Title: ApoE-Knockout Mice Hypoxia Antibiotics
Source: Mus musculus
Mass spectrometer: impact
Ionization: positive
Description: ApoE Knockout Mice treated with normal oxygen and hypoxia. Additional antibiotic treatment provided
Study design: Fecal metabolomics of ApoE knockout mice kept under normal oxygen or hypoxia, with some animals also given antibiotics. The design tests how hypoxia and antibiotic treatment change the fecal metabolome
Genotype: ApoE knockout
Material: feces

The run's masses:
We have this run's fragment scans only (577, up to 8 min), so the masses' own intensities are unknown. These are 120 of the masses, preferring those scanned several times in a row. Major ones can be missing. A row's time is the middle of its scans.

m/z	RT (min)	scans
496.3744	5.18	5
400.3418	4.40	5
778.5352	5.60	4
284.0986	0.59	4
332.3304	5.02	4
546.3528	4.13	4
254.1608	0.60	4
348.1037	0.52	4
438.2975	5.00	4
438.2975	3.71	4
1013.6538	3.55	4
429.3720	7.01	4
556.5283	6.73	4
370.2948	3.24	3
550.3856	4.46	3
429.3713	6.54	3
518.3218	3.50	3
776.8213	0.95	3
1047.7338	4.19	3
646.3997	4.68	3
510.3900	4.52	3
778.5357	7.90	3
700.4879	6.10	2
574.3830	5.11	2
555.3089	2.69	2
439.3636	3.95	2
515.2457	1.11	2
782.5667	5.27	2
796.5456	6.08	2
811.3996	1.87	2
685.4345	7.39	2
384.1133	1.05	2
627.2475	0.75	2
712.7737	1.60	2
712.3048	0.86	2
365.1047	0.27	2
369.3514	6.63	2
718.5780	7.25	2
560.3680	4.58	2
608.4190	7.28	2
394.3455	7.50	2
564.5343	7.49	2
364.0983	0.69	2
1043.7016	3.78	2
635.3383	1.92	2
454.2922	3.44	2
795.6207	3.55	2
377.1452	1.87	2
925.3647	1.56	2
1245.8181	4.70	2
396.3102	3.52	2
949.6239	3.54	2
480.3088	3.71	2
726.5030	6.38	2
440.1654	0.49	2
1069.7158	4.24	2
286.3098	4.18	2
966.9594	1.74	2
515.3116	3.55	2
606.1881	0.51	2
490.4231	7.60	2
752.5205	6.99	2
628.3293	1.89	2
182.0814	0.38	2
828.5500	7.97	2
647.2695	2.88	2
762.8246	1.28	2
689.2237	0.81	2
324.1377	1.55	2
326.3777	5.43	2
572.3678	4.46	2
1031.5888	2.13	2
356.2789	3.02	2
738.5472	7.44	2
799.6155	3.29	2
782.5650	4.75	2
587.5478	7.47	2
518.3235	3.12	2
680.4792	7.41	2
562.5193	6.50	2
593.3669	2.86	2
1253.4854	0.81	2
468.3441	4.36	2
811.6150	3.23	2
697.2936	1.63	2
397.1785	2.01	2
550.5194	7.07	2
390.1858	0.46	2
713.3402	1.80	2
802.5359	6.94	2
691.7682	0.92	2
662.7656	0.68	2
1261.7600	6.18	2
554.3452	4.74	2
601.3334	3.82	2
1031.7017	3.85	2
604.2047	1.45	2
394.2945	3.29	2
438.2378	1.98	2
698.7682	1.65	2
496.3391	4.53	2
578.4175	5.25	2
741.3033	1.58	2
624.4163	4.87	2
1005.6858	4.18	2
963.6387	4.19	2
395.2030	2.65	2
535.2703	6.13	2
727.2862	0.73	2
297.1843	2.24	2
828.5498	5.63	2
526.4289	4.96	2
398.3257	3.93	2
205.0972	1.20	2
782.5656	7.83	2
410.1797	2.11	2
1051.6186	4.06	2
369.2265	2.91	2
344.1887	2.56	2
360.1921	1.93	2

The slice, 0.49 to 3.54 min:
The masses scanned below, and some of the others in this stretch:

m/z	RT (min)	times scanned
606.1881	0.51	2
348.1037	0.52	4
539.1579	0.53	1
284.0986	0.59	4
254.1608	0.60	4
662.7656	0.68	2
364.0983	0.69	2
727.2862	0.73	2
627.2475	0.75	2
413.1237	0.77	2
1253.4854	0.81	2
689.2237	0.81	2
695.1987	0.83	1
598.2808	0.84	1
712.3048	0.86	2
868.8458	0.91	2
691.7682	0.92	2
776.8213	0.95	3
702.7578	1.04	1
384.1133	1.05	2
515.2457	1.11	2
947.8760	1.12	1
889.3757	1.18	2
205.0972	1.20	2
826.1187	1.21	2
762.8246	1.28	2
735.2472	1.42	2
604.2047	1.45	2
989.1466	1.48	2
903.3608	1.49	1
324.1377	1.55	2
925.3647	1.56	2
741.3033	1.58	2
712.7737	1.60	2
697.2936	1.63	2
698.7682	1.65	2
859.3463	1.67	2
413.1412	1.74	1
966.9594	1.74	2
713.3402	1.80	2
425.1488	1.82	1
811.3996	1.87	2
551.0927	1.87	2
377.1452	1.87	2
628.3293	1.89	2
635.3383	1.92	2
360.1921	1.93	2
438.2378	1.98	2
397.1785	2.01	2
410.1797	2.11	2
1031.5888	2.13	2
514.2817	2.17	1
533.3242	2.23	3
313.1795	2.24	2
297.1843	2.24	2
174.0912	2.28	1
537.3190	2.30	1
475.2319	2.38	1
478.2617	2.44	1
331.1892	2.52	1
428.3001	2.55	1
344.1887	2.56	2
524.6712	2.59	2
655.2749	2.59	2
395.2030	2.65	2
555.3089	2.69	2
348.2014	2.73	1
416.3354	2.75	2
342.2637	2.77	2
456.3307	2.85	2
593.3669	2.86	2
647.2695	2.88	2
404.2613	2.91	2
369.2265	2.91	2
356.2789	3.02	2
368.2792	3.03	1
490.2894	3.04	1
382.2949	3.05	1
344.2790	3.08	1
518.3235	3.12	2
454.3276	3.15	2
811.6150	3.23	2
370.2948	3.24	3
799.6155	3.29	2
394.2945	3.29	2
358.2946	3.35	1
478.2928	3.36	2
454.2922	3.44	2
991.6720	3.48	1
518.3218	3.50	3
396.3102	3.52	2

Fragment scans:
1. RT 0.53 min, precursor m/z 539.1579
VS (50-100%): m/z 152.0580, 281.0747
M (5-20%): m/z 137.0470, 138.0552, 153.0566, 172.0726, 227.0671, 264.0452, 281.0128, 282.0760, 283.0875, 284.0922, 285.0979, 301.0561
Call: Tentative composition C20H28N4NaO12+. Another ion of the same compound would help confirm this. Estimated probability 0.76.
Peak formulas, by exact mass:
- 138.0552 C7H8NO2+
- 152.0580 C7H8N2O2+•
- 172.0726 C9H11NNaO+
- 284.0922 C16H14NO4+
- 301.0561 C12H13O9+

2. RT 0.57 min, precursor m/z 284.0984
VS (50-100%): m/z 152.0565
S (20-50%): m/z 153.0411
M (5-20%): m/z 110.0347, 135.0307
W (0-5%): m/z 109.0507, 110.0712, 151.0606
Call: Likely formula C10H13N5O5 ([M+H]+, ion C10H14N5O5+). Estimated probability 1.00.
Peak formulas, by exact mass:
- 110.0347 C4H4N3O+
- 135.0307 C5H3N4O+
- 152.0565 C5H6N5O+
- 153.0411 C5H5N4O2+
Candidates for C10H13N5O5 [M+H]+, with the chance of each:
- 0.43 Guanosine, Nc1nc2c(ncn2C2OC(CO)C(O)C2O)c(=O)[nH]1
- 0.57 something else

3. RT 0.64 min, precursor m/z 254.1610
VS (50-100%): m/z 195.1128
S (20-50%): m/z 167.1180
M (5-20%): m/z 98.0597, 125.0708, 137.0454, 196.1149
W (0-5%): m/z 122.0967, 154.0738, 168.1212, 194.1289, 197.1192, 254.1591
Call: Composition C11H20N5O2+; not identified further. Estimated probability 1.00. Class: Carboxylic acids and derivatives.
Peak formulas, by exact mass:
- 98.0597 C5H8NO+
- 125.0708 C6H9N2O+
- 137.0454 C5H5N4O+
- 167.1180 C9H15N2O+
- 194.1289 C10H16N3O+
- 195.1128 C10H15N2O2+
- 254.1591 C11H20N5O2+ (precursor)

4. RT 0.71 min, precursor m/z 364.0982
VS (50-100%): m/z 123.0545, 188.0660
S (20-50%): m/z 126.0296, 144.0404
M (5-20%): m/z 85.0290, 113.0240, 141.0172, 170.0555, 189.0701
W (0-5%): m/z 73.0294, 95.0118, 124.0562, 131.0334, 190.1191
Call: Likely formula C12H17N3O10 ([M+H]+, ion C12H18N3O10+). Estimated probability 0.96. Class: Organooxygen compounds.
Peak formulas, by exact mass:
- 85.0290 C4H5O2+
- 113.0240 C5H5O3+
- 123.0545 C6H7N2O+
- 126.0296 C4H4N3O2+
- 141.0172 C6H5O4+
- 144.0404 C4H6N3O3+
- 170.0555 C6H8N3O3+
- 188.0660 C6H10N3O4+
Candidates for C12H17N3O10 [M+H]+, with the chance of each:
- 0.48 O=C(O)C1OC(OCCn2c([N+](=O)[O-])cnc2CO)C(O)C(O)C1O
- 0.08 O=C(O)C1OC(OCc2ncc([N+](=O)[O-])n2CCO)C(O)C(O)C1O (in silico)
- 0.44 something else

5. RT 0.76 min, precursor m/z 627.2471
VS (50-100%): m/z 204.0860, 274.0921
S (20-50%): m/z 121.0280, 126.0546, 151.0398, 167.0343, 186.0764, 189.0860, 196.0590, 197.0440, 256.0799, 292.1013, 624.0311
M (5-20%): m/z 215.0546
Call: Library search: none. No formula scored well.

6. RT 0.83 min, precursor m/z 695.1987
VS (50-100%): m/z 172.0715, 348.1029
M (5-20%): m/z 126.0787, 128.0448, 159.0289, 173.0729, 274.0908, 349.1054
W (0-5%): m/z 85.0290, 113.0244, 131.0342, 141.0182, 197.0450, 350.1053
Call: Tentative composition C24H35N6O18+. Estimated probability 0.88. Class: Organooxygen compounds.
Peak formulas, by exact mass:
- 128.0448 C4H6N3O2+
- 141.0182 C6H5O4+
- 172.0715 C6H10N3O3+
- 274.0908 C11H16NO7+

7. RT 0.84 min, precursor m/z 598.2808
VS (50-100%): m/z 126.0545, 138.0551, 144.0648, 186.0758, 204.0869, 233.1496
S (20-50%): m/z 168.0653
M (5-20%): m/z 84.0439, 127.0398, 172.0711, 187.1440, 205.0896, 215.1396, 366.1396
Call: Likely formula C24H43N3O14 ([M+H]+, ion C24H44N3O14+). Estimated probability 0.97. Class: Organooxygen compounds.
Peak formulas, by exact mass:
- 84.0439 C4H6NO+
- 126.0545 C6H8NO2+
- 138.0551 C7H8NO2+
- 144.0648 C6H10NO3+
- 168.0653 C8H10NO3+
- 172.0711 C6H10N3O3+
- 186.0758 C8H12NO4+
- 187.1440 C9H19N2O2+
- 204.0869 C8H14NO5+
- 215.1396 C10H19N2O3+
- 233.1496 C10H21N2O4+
- 366.1396 C14H24NO10+
Candidates for C24H43N3O14 [M+H]+, with the chance of each:
- 0.08 CCC(C)C(NC(=O)C(N)C(C)OC1OC(CO)C(O)C(OC2OC(CO)C(O)C(O)C2O)C1NC(C)=O)C(=O)O (in silico)
- 0.04 CC(=O)NC1C(OC(C)C(N)C(=O)NC(CC(C)C)C(=O)O)OC(CO)C(O)C1OC1OC(CO)C(O)C(O)C1O (in silico)
- 0.88 something else

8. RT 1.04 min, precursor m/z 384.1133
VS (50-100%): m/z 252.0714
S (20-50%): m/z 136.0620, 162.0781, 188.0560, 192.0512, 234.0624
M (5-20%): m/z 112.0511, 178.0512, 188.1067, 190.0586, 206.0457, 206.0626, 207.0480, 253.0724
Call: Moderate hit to S-N6-succinyladenosine, O=C(O)CC(Nc1ncnc2c1ncn2C1OC(CO)C(O)C1O)C(=O)O; C14H17N5O8 as [M+H]+. The formula is firmer than the structure. (Purine nucleosides).
Peak formulas, by exact mass:
- 136.0620 C5H6N5+
- 162.0781 C9H10N2O+•
- 192.0512 C7H6N5O2+
- 234.0624 C9H8N5O3+

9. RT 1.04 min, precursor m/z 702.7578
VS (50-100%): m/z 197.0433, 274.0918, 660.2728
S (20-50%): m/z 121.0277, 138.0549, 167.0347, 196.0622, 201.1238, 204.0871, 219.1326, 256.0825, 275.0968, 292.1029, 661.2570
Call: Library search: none. No formula scored well. Fragments with one fitting formula: 138.0549 C7H8NO2+.

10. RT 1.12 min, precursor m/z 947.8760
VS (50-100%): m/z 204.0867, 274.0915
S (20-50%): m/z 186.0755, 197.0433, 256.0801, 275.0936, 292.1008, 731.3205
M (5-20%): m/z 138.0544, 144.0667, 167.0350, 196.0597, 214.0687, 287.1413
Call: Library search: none. No formula scored well.

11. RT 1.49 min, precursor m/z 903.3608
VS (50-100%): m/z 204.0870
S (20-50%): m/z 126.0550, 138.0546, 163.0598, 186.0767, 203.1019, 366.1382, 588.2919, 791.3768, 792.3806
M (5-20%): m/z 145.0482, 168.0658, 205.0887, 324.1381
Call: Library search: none. No formula scored well. Fragments with one fitting formula: 168.0658 C8H10NO3+, 126.0550 C6H8NO2+.

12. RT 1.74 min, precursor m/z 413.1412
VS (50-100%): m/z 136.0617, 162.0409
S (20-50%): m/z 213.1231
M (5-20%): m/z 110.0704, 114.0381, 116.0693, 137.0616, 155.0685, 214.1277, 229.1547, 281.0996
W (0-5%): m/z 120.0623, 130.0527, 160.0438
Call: [M+H]+ of C15H20N6O8, probably N6-Threonylcarbamoyladenosine, CC(O)C(NC(=O)Nc1ncnc2c1ncn2C1OC(CO)C(O)C1O)C(=O)O. Estimated probability 0.79. Class: Purine nucleosides.
Peak formulas, by exact mass:
- 110.0704 C5H8N3+
- 136.0617 C5H6N5+ protonated adenine
- 162.0409 C6H4N5O+
- 213.1231 C10H17N2O3+
- 281.0996 C10H13N6O4+ (piece *n1cnc2c(NC(=O)NC(C(=O)O)C(C)O)ncnc21)
Candidates for C15H20N6O8 [M+H]+, with the chance of each:
- 0.79 N6-Threonylcarbamoyladenosine, CC(O)C(NC(=O)Nc1ncnc2c1ncn2C1OC(CO)C(O)C1O)C(=O)O
- 0.21 something else

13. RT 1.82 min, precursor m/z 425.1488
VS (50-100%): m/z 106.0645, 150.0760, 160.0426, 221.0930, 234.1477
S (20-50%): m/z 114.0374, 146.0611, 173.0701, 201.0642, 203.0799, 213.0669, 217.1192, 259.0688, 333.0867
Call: Likely formula C18H24N4O6S ([M+H]+, ion C18H25N4O6S+). Estimated probability 0.83.
Peak formulas, by exact mass:
- 106.0645 C7H8N+
- 114.0374 C5H8NS+
- 150.0760 C5H12NO4+
- 160.0426 C6H10NO2S+
- 173.0701 C10H9N2O+
- 203.0799 C11H11N2O2+
- 217.1192 C9H17N2O4+
- 221.0930 C14H11N3+•
- 234.1477 C14H20NO2+
- 259.0688 C5H15N4O6S+
- 333.0867 C11H17N4O6S+
Candidates for C18H24N4O6S [M+H]+, with the chance of each:
- 0.20 CC1(C)SC(C(NC(=O)C(N)c2ccccc2)C(=O)NCC(=O)O)NC1C(=O)O (in silico)
- 0.80 something else

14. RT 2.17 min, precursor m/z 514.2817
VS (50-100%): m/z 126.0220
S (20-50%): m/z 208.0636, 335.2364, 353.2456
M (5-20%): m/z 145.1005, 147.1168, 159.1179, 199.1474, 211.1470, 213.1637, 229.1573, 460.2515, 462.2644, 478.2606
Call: Composition C26H44NO7S+; not identified further. Estimated probability 0.99. Class: Steroids and steroid derivatives.
Peak formulas, by exact mass:
- 126.0220 C2H8NO3S+
- 145.1005 C11H13+
- 147.1168 C11H15+
- 199.1474 C15H19+
- 208.0636 C7H14NO4S+
- 211.1470 C16H19+
- 213.1637 C16H21+
- 229.1573 C16H21O+
- 335.2364 C24H31O+
- 353.2456 C24H33O2+
- 460.2515 C26H38NO4S+
- 478.2606 C26H40NO5S+
Candidates for C26H43NO7S [M+H]+, with the chance of each:
- 0.04 7-oxo-taurodeoxycholate, CC(CCC(=O)NCCS(=O)(=O)O)C1CCC2C3C(=O)CC4CC(O)CCC4(C)C3CC(O)C12C
- 0.03 CC(CCC(=O)NCCS(=O)(=O)O)C1CCC2(O)C3C(=O)CC4CC(O)CCC4(C)C3CCC12C (in silico)
- 0.03 CC(CCC(=O)NCCS(=O)(=O)O)C1CCC2C3C(O)C(O)C4CC(=O)CCC4(C)C3CCC12C (in silico)
- 0.90 something else

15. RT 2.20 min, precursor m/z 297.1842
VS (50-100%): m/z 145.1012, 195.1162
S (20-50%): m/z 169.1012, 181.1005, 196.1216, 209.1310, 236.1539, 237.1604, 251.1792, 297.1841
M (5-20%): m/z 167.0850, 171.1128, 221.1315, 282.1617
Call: Composition C20H25O2+; not identified further. Estimated probability 1.00.
Peak formulas, by exact mass:
- 145.1012 C11H13+
- 167.0850 C13H11+
- 169.1012 C13H13+
- 181.1005 C14H13+
- 195.1162 C15H15+
- 209.1310 C16H17+
- 221.1315 C17H17+
- 236.1539 C18H20+•
- 251.1792 C19H23+
- 282.1617 C19H22O2+•
- 297.1841 C20H25O2+ (precursor)

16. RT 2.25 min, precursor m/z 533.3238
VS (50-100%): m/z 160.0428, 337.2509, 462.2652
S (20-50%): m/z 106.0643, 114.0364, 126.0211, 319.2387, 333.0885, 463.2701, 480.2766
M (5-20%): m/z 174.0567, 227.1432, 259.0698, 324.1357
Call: [M+NH4]+ of C26H45NO7S: Taurocholic acid, CC(CCC(=O)NCCS(=O)(=O)O)C1CCC2C3C(O)CC4CC(O)CCC4(C)C3CC(O)C12C, or an isomer much like it. Estimated probability 0.94. Class: Steroids and steroid derivatives.
Peak formulas, by exact mass:
- 106.0643 C7H8N+
- 114.0364 C5H8NS+
- 126.0211 C2H8NO3S+
- 160.0428 C6H10NO2S+
- 227.1432 C16H19O+
- 333.0885 C13H19NO7S+•
- 462.2652 C26H40NO4S+
- 480.2766 C26H42NO5S+
Candidates for C26H45NO7S [M+NH4]+, with the chance of each:
- 0.48 Taurocholic acid, CC(CCC(=O)NCCS(=O)(=O)O)C1CCC2C3C(O)CC4CC(O)CCC4(C)C3CC(O)C12C
- 0.21 CC(CCC(=O)NCCS(=O)(=O)O)C1CCC2C3(O)CCC4CC(O)CCC4(C)C3CC(O)C12C
- 0.05 CC1CC(O)CC2CC(O)C3C(CC(O)C4(C)C(C(C)CCC(=O)NCCS(=O)(=O)O)CCC34)C12
- 0.04 CC(CCC(=O)NCCS(=O)(=O)O)C1CCC2(O)C3C(O)CC4CC(O)CCC4(C)C3CCC12C
- 0.22 something else

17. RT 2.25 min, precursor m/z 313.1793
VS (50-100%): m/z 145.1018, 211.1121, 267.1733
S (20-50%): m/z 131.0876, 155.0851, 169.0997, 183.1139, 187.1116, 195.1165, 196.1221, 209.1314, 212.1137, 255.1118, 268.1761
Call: Likely formula C20H24O3 ([M+H]+, ion C20H25O3+). Estimated probability 0.86.
Peak formulas, by exact mass:
- 145.1018 C11H13+
- 155.0851 C12H11+
- 169.0997 C13H13+
- 187.1116 C13H15O+
- 195.1165 C15H15+
- 209.1314 C16H17+
- 211.1121 C15H15O+
- 267.1733 C19H23O+
Candidates for C20H24O3 [M+H]+, with the chance of each:
- 0.26 CCc1c(C)ccc2c1C(=O)CC1C3(C)CCCC21COC3=O
- 0.08 C=C(C)c1ccc2c(c1)C(=O)CC1C(C)(C(=O)O)CCCC21C (in silico)
- 0.04 CCc1c(C)ccc2c1C(=O)CC1C3(C)CCCC21OCC3=O
- 0.62 something else

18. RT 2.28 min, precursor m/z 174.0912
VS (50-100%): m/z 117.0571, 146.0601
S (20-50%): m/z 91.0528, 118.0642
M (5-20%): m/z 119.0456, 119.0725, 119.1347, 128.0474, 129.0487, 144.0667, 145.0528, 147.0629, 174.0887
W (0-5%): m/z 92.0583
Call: Likely formula C11H11NO ([M+H]+, ion C11H12NO+). Estimated probability 0.98.
Peak formulas, by exact mass:
- 117.0571 C8H7N+•
- 118.0642 C8H8N+
- 145.0528 C9H7NO+•
- 146.0601 C9H8NO+
Candidates for C11H11NO [M+H]+, with the chance of each:
- 0.18 8-ethoxyquinoline, CCOc1cccc2cccnc12
- 0.82 something else

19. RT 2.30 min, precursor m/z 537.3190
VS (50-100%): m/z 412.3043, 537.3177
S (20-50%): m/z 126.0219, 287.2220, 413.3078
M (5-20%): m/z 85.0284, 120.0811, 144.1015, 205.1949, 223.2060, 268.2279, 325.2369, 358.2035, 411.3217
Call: Likely formula C25H48N2O8S ([M+H]+, ion C25H49N2O8S+). Estimated probability 0.93. Class: Fatty Acyls.
Peak formulas, by exact mass:
- 85.0284 C4H5O2+
- 120.0811 C8H10N+
- 126.0219 C2H8NO3S+
- 144.1015 C7H14NO2+
- 205.1949 C15H25+
- 223.2060 C15H27O+
- 268.2279 C16H30NO2+
- 287.2220 C16H31O4+
- 325.2369 C19H33O4+
- 358.2035 C18H32NO4S+
- 411.3217 C23H43N2O4+
- 412.3043 C23H42NO5+
- 537.3177 C25H49N2O8S+ (precursor)
Candidates for C25H48N2O8S [M+H]+, with the chance of each:
- 0.22 C[N+](C)(C)CC(CC(=O)[O-])OC(=O)CCCCCCCCCCCCCCC(=O)NCCS(=O)(=O)O (in silico)
- 0.78 something else

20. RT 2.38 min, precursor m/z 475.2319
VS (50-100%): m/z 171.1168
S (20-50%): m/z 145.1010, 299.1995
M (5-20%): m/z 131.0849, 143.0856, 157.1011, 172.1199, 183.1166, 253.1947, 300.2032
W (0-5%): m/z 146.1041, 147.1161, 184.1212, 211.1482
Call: Likely formula C26H34O8 ([M+H]+, ion C26H35O8+). Estimated probability 0.92.
Peak formulas, by exact mass:
- 131.0849 C10H11+
- 143.0856 C11H11+
- 145.1010 C11H13+
- 147.1161 C11H15+
- 157.1011 C12H13+
- 171.1168 C13H15+
- 183.1166 C14H15+
- 253.1947 C19H25+
- 299.1995 C20H27O2+

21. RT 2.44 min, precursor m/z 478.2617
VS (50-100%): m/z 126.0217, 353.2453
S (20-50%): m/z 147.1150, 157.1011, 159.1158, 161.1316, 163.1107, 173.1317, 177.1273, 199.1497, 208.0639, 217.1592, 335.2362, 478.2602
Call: Likely formula C26H39NO5S ([M+H]+, ion C26H40NO5S+). Estimated probability 0.91.
Peak formulas, by exact mass:
- 126.0217 C2H8NO3S+
- 157.1011 C12H13+
- 159.1158 C12H15+
- 161.1316 C12H17+
- 163.1107 C11H15O+
- 173.1317 C13H17+
- 177.1273 C12H17O+
- 199.1497 C12H23S+
- 208.0639 C7H14NO4S+
- 217.1592 C15H21O+
- 335.2362 C24H31O+
- 353.2453 C24H33O2+
- 478.2602 C26H40NO5S+ (precursor)
Candidates, with the chance of each:
- 0.17 CC(CCC(=O)NCCS(=O)(=O)O)C1CCC2C3C=CC4=CC(=O)CCC4(C)C3CCC12C as [M+H]+ (in silico)
- 0.06 CC(CCC(=O)NCCS(=O)(=O)O)C1CCC2C3C(O)CC4=CC(=O)CCC4(C)C3CCC12C as [M+H-H2O]+
- 0.77 something else

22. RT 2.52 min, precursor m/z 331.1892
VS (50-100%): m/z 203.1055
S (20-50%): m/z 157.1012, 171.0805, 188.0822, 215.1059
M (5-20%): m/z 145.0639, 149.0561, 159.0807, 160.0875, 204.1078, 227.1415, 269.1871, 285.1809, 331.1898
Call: Composition C20H27O4+; not identified further. Estimated probability 0.98.
Peak formulas, by exact mass:
- 145.0639 C10H9O+
- 157.1012 C12H13+
- 159.0807 C11H11O+
- 160.0875 C11H12O+•
- 171.0805 C12H11O+
- 188.0822 C12H12O2+•
- 203.1055 C13H15O2+
- 215.1059 C14H15O2+
- 227.1415 C16H19O+
- 331.1898 C20H27O4+ (precursor)

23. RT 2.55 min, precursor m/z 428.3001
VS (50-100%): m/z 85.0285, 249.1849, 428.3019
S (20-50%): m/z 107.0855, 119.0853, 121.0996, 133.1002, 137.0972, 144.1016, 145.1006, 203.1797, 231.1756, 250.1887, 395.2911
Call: Lipid: CAR 16:2;O2 (C23H41NO6, [M+H]+).
Peak formulas, by exact mass:
- 85.0285 C4H5O2+
- 107.0855 C8H11+
- 119.0853 C9H11+
- 133.1002 C10H13+
- 144.1016 C7H14NO2+
- 145.1006 C11H13+
- 203.1797 C15H23+
- 249.1849 C16H25O2+
- 428.3019 C23H42NO6+ (precursor)

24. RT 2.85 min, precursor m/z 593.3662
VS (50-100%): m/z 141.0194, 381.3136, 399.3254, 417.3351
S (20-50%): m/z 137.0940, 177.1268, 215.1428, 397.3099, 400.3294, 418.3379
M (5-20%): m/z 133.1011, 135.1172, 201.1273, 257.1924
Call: Likely formula C33H52O9 ([M+H]+, ion C33H53O9+). Estimated probability 0.92.
Peak formulas, by exact mass:
- 133.1011 C10H13+
- 135.1172 C10H15+
- 177.1268 C12H17O+
- 201.1273 C14H17O+
- 215.1428 C15H19O+
- 381.3136 C27H41O+
- 397.3099 C27H41O2+
- 399.3254 C27H43O2+
- 417.3351 C27H45O3+

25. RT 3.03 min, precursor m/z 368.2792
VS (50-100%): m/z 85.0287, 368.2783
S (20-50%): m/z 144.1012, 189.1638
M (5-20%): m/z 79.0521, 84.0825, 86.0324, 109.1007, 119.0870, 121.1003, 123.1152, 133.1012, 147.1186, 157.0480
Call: Composition C21H38NO4+; not identified further. Estimated probability 0.93. Class: Fatty Acyls.
Peak formulas, by exact mass:
- 85.0287 C4H5O2+
- 109.1007 C8H13+
- 121.1003 C9H13+
- 133.1012 C10H13+
- 144.1012 C7H14NO2+
- 189.1638 C14H21+
- 368.2783 C21H38NO4+ (precursor)

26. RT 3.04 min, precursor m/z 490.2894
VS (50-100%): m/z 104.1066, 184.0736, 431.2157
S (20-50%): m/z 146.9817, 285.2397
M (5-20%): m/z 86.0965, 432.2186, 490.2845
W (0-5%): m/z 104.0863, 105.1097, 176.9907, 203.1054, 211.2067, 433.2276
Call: C22H46NO7P, [M+Na]+: LPC 14:0 or an isomer (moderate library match).
Peak formulas, by exact mass:
- 86.0965 C5H12N+
- 104.1066 C5H14NO+
- 146.9817 C2H5NaO4P+
- 431.2157 C19H37NaO7P+
- 490.2845 C22H46NNaO7P+ (precursor)

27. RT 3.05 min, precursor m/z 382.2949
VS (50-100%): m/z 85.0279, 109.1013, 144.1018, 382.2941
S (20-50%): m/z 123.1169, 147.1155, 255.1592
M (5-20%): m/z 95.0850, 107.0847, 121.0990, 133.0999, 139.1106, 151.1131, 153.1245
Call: Composition C22H40NO4+; not identified further. Estimated probability 1.00.
Peak formulas, by exact mass:
- 85.0279 C4H5O2+
- 95.0850 C7H11+
- 107.0847 C8H11+
- 109.1013 C8H13+
- 123.1169 C9H15+
- 133.0999 C10H13+
- 139.1106 C9H15O+
- 144.1018 C7H14NO2+
- 147.1155 C11H15+
- 255.1592 C14H23O4+
- 382.2941 C22H40NO4+ (precursor)

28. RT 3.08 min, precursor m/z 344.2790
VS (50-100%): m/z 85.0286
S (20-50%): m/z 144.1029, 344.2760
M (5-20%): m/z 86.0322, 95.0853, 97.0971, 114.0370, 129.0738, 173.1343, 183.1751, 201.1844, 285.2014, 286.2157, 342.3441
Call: Composition C19H38NO4+; not identified further. Estimated probability 1.00. Class: Fatty Acyls.
Peak formulas, by exact mass:
- 85.0286 C4H5O2+
- 95.0853 C7H11+
- 201.1844 C12H25O2+
- 344.2760 C19H38NO4+ (precursor)

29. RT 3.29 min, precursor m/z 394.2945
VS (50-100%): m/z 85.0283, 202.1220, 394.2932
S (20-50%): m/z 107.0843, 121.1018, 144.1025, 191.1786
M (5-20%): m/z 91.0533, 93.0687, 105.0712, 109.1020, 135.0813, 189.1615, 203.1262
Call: Composition C23H40NO4+; not identified further. Estimated probability 1.00. Class: Fatty Acyls.
Peak formulas, by exact mass:
- 85.0283 C4H5O2+
- 91.0533 C7H7+
- 93.0687 C7H9+
- 107.0843 C8H11+
- 121.1018 C9H13+
- 144.1025 C7H14NO2+
- 191.1786 C14H23+
- 202.1220 C13H16NO+
- 394.2932 C23H40NO4+ (precursor)

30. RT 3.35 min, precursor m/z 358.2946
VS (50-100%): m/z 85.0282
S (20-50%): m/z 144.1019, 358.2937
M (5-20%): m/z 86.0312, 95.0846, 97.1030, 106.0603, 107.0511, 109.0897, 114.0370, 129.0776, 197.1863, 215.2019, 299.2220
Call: CAR 13:0, C20H39NO4, [M+H]+; acylcarnitine by its class-specific fragments.
Peak formulas, by exact mass:
- 85.0282 C4H5O2+
- 95.0846 C7H11+
- 144.1019 C7H14NO2+
- 299.2220 C17H31O4+
- 358.2937 C20H40NO4+ (precursor)

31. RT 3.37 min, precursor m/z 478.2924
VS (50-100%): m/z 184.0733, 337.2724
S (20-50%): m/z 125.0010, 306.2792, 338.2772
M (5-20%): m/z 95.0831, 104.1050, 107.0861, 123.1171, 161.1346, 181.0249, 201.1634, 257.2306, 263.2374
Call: Composition C23H45NO7P+; not identified further. Estimated probability 0.99. Class: Glycerophospholipids.
Peak formulas, by exact mass:
- 107.0861 C8H11+
- 123.1171 C9H15+
- 181.0249 C5H10O5P+
- 184.0733 C5H15NO4P+
- 201.1634 C15H21+
- 263.2374 C18H31O+
- 306.2792 C20H36NO+
- 337.2724 C21H37O3+

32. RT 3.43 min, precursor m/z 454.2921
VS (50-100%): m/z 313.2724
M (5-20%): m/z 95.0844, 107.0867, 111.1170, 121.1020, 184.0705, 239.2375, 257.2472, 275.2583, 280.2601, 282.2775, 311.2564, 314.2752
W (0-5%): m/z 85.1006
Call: Composition C21H45NO7P+; not identified further. Estimated probability 1.00. Class: Glycerophospholipids.
Peak formulas, by exact mass:
- 85.1006 C6H13+
- 95.0844 C7H11+
- 111.1170 C8H15+
- 239.2375 C16H31O+
- 257.2472 C16H33O2+
- 275.2583 C16H35O3+
- 282.2775 C18H36NO+
- 311.2564 C19H35O3+
- 313.2724 C19H37O3+

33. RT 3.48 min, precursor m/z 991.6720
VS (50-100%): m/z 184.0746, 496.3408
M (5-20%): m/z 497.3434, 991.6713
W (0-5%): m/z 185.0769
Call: Composition C48H101N2O14P2+; not identified further. Estimated probability 0.98. Class: Glycerophospholipids.

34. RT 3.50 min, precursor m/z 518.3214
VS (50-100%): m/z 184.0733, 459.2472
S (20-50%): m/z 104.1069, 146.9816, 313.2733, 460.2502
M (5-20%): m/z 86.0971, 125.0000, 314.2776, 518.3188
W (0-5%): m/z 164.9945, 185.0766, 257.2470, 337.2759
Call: Composition C24H50NNaO7P+; not identified further. Estimated probability 1.00.
Peak formulas, by exact mass:
- 86.0971 C5H12N+
- 104.1069 C5H14NO+
- 146.9816 C2H5NaO4P+
- 313.2733 C19H37O3+
- 459.2472 C21H41NaO7P+
- 518.3188 C24H50NNaO7P+ (precursor)

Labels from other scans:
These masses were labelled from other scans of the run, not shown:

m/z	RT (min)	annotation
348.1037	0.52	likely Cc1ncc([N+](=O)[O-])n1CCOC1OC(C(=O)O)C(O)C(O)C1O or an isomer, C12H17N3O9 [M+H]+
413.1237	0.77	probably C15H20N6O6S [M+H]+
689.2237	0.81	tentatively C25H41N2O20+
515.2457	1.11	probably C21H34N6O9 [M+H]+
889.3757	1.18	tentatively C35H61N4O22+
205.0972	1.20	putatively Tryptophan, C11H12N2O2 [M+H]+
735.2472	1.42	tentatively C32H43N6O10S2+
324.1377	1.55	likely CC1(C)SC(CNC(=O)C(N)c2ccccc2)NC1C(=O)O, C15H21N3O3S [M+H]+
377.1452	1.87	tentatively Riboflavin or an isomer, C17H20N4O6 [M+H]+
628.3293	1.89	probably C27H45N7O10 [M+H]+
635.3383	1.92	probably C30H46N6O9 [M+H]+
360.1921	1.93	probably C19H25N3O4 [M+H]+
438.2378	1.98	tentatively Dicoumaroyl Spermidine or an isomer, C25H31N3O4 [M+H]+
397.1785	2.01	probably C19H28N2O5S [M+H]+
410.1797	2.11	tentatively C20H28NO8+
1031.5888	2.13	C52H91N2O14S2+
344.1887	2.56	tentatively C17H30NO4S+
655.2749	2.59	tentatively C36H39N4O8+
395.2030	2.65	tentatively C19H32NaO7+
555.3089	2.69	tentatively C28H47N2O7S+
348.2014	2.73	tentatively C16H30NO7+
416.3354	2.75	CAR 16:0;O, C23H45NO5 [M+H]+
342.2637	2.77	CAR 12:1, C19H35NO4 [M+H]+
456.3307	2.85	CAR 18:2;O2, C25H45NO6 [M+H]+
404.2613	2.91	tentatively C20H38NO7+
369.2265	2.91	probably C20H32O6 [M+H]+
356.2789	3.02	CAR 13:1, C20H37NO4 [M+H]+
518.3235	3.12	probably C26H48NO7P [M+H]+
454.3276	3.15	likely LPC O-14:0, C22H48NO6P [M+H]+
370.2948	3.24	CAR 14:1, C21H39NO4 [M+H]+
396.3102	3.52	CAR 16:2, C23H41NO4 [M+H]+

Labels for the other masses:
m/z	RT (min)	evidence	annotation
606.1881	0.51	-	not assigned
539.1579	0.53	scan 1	tentatively C20H28N4NaO12+
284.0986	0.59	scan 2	probably C10H13N5O5 [M+H]+
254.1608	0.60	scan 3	C11H20N5O2+
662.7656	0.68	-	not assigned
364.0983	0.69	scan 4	probably C12H17N3O10 [M+H]+
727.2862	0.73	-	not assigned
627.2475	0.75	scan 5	not assigned
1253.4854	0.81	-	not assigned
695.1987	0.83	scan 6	tentatively C24H35N6O18+
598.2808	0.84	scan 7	probably C24H43N3O14 [M+H]+
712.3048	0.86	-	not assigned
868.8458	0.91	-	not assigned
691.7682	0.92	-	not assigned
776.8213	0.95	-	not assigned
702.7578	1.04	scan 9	not assigned
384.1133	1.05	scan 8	tentatively S-N6-succinyladenosine or an isomer, C14H17N5O8 [M+H]+
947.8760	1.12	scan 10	not assigned
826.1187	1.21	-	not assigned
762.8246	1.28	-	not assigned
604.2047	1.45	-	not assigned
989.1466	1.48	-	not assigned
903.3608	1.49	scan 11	not assigned
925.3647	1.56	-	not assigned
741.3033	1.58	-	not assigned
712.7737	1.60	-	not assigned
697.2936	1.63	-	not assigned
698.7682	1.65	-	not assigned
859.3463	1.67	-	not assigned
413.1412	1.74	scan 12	likely N6-Threonylcarbamoyladenosine, C15H20N6O8 [M+H]+
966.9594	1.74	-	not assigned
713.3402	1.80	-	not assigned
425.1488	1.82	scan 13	probably C18H24N4O6S [M+H]+
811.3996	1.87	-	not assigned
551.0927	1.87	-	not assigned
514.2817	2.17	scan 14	C26H44NO7S+
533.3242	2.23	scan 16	Taurocholic acid or an isomer, C26H45NO7S [M+NH4]+
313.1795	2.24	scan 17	probably C20H24O3 [M+H]+
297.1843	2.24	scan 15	C20H25O2+
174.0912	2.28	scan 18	probably C11H11NO [M+H]+
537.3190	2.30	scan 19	probably C25H48N2O8S [M+H]+
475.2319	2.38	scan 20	probably C26H34O8 [M+H]+
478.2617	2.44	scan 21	probably C26H39NO5S [M+H]+
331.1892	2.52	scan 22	C20H27O4+
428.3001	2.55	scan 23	CAR 16:2;O2, C23H41NO6 [M+H]+
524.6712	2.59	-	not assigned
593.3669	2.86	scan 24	probably C33H52O9 [M+H]+
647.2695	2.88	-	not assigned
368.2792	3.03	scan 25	C21H38NO4+
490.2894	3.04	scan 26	tentatively LPC 14:0 or an isomer, C22H46NO7P [M+Na]+
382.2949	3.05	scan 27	C22H40NO4+
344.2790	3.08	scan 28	C19H38NO4+
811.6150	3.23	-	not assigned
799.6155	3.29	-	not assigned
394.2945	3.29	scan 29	C23H40NO4+
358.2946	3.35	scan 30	CAR 13:0, C20H39NO4 [M+H]+
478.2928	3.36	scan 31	C23H45NO7P+
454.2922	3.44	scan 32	C21H45NO7P+
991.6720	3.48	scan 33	C48H101N2O14P2+
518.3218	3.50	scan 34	C24H50NNaO7P+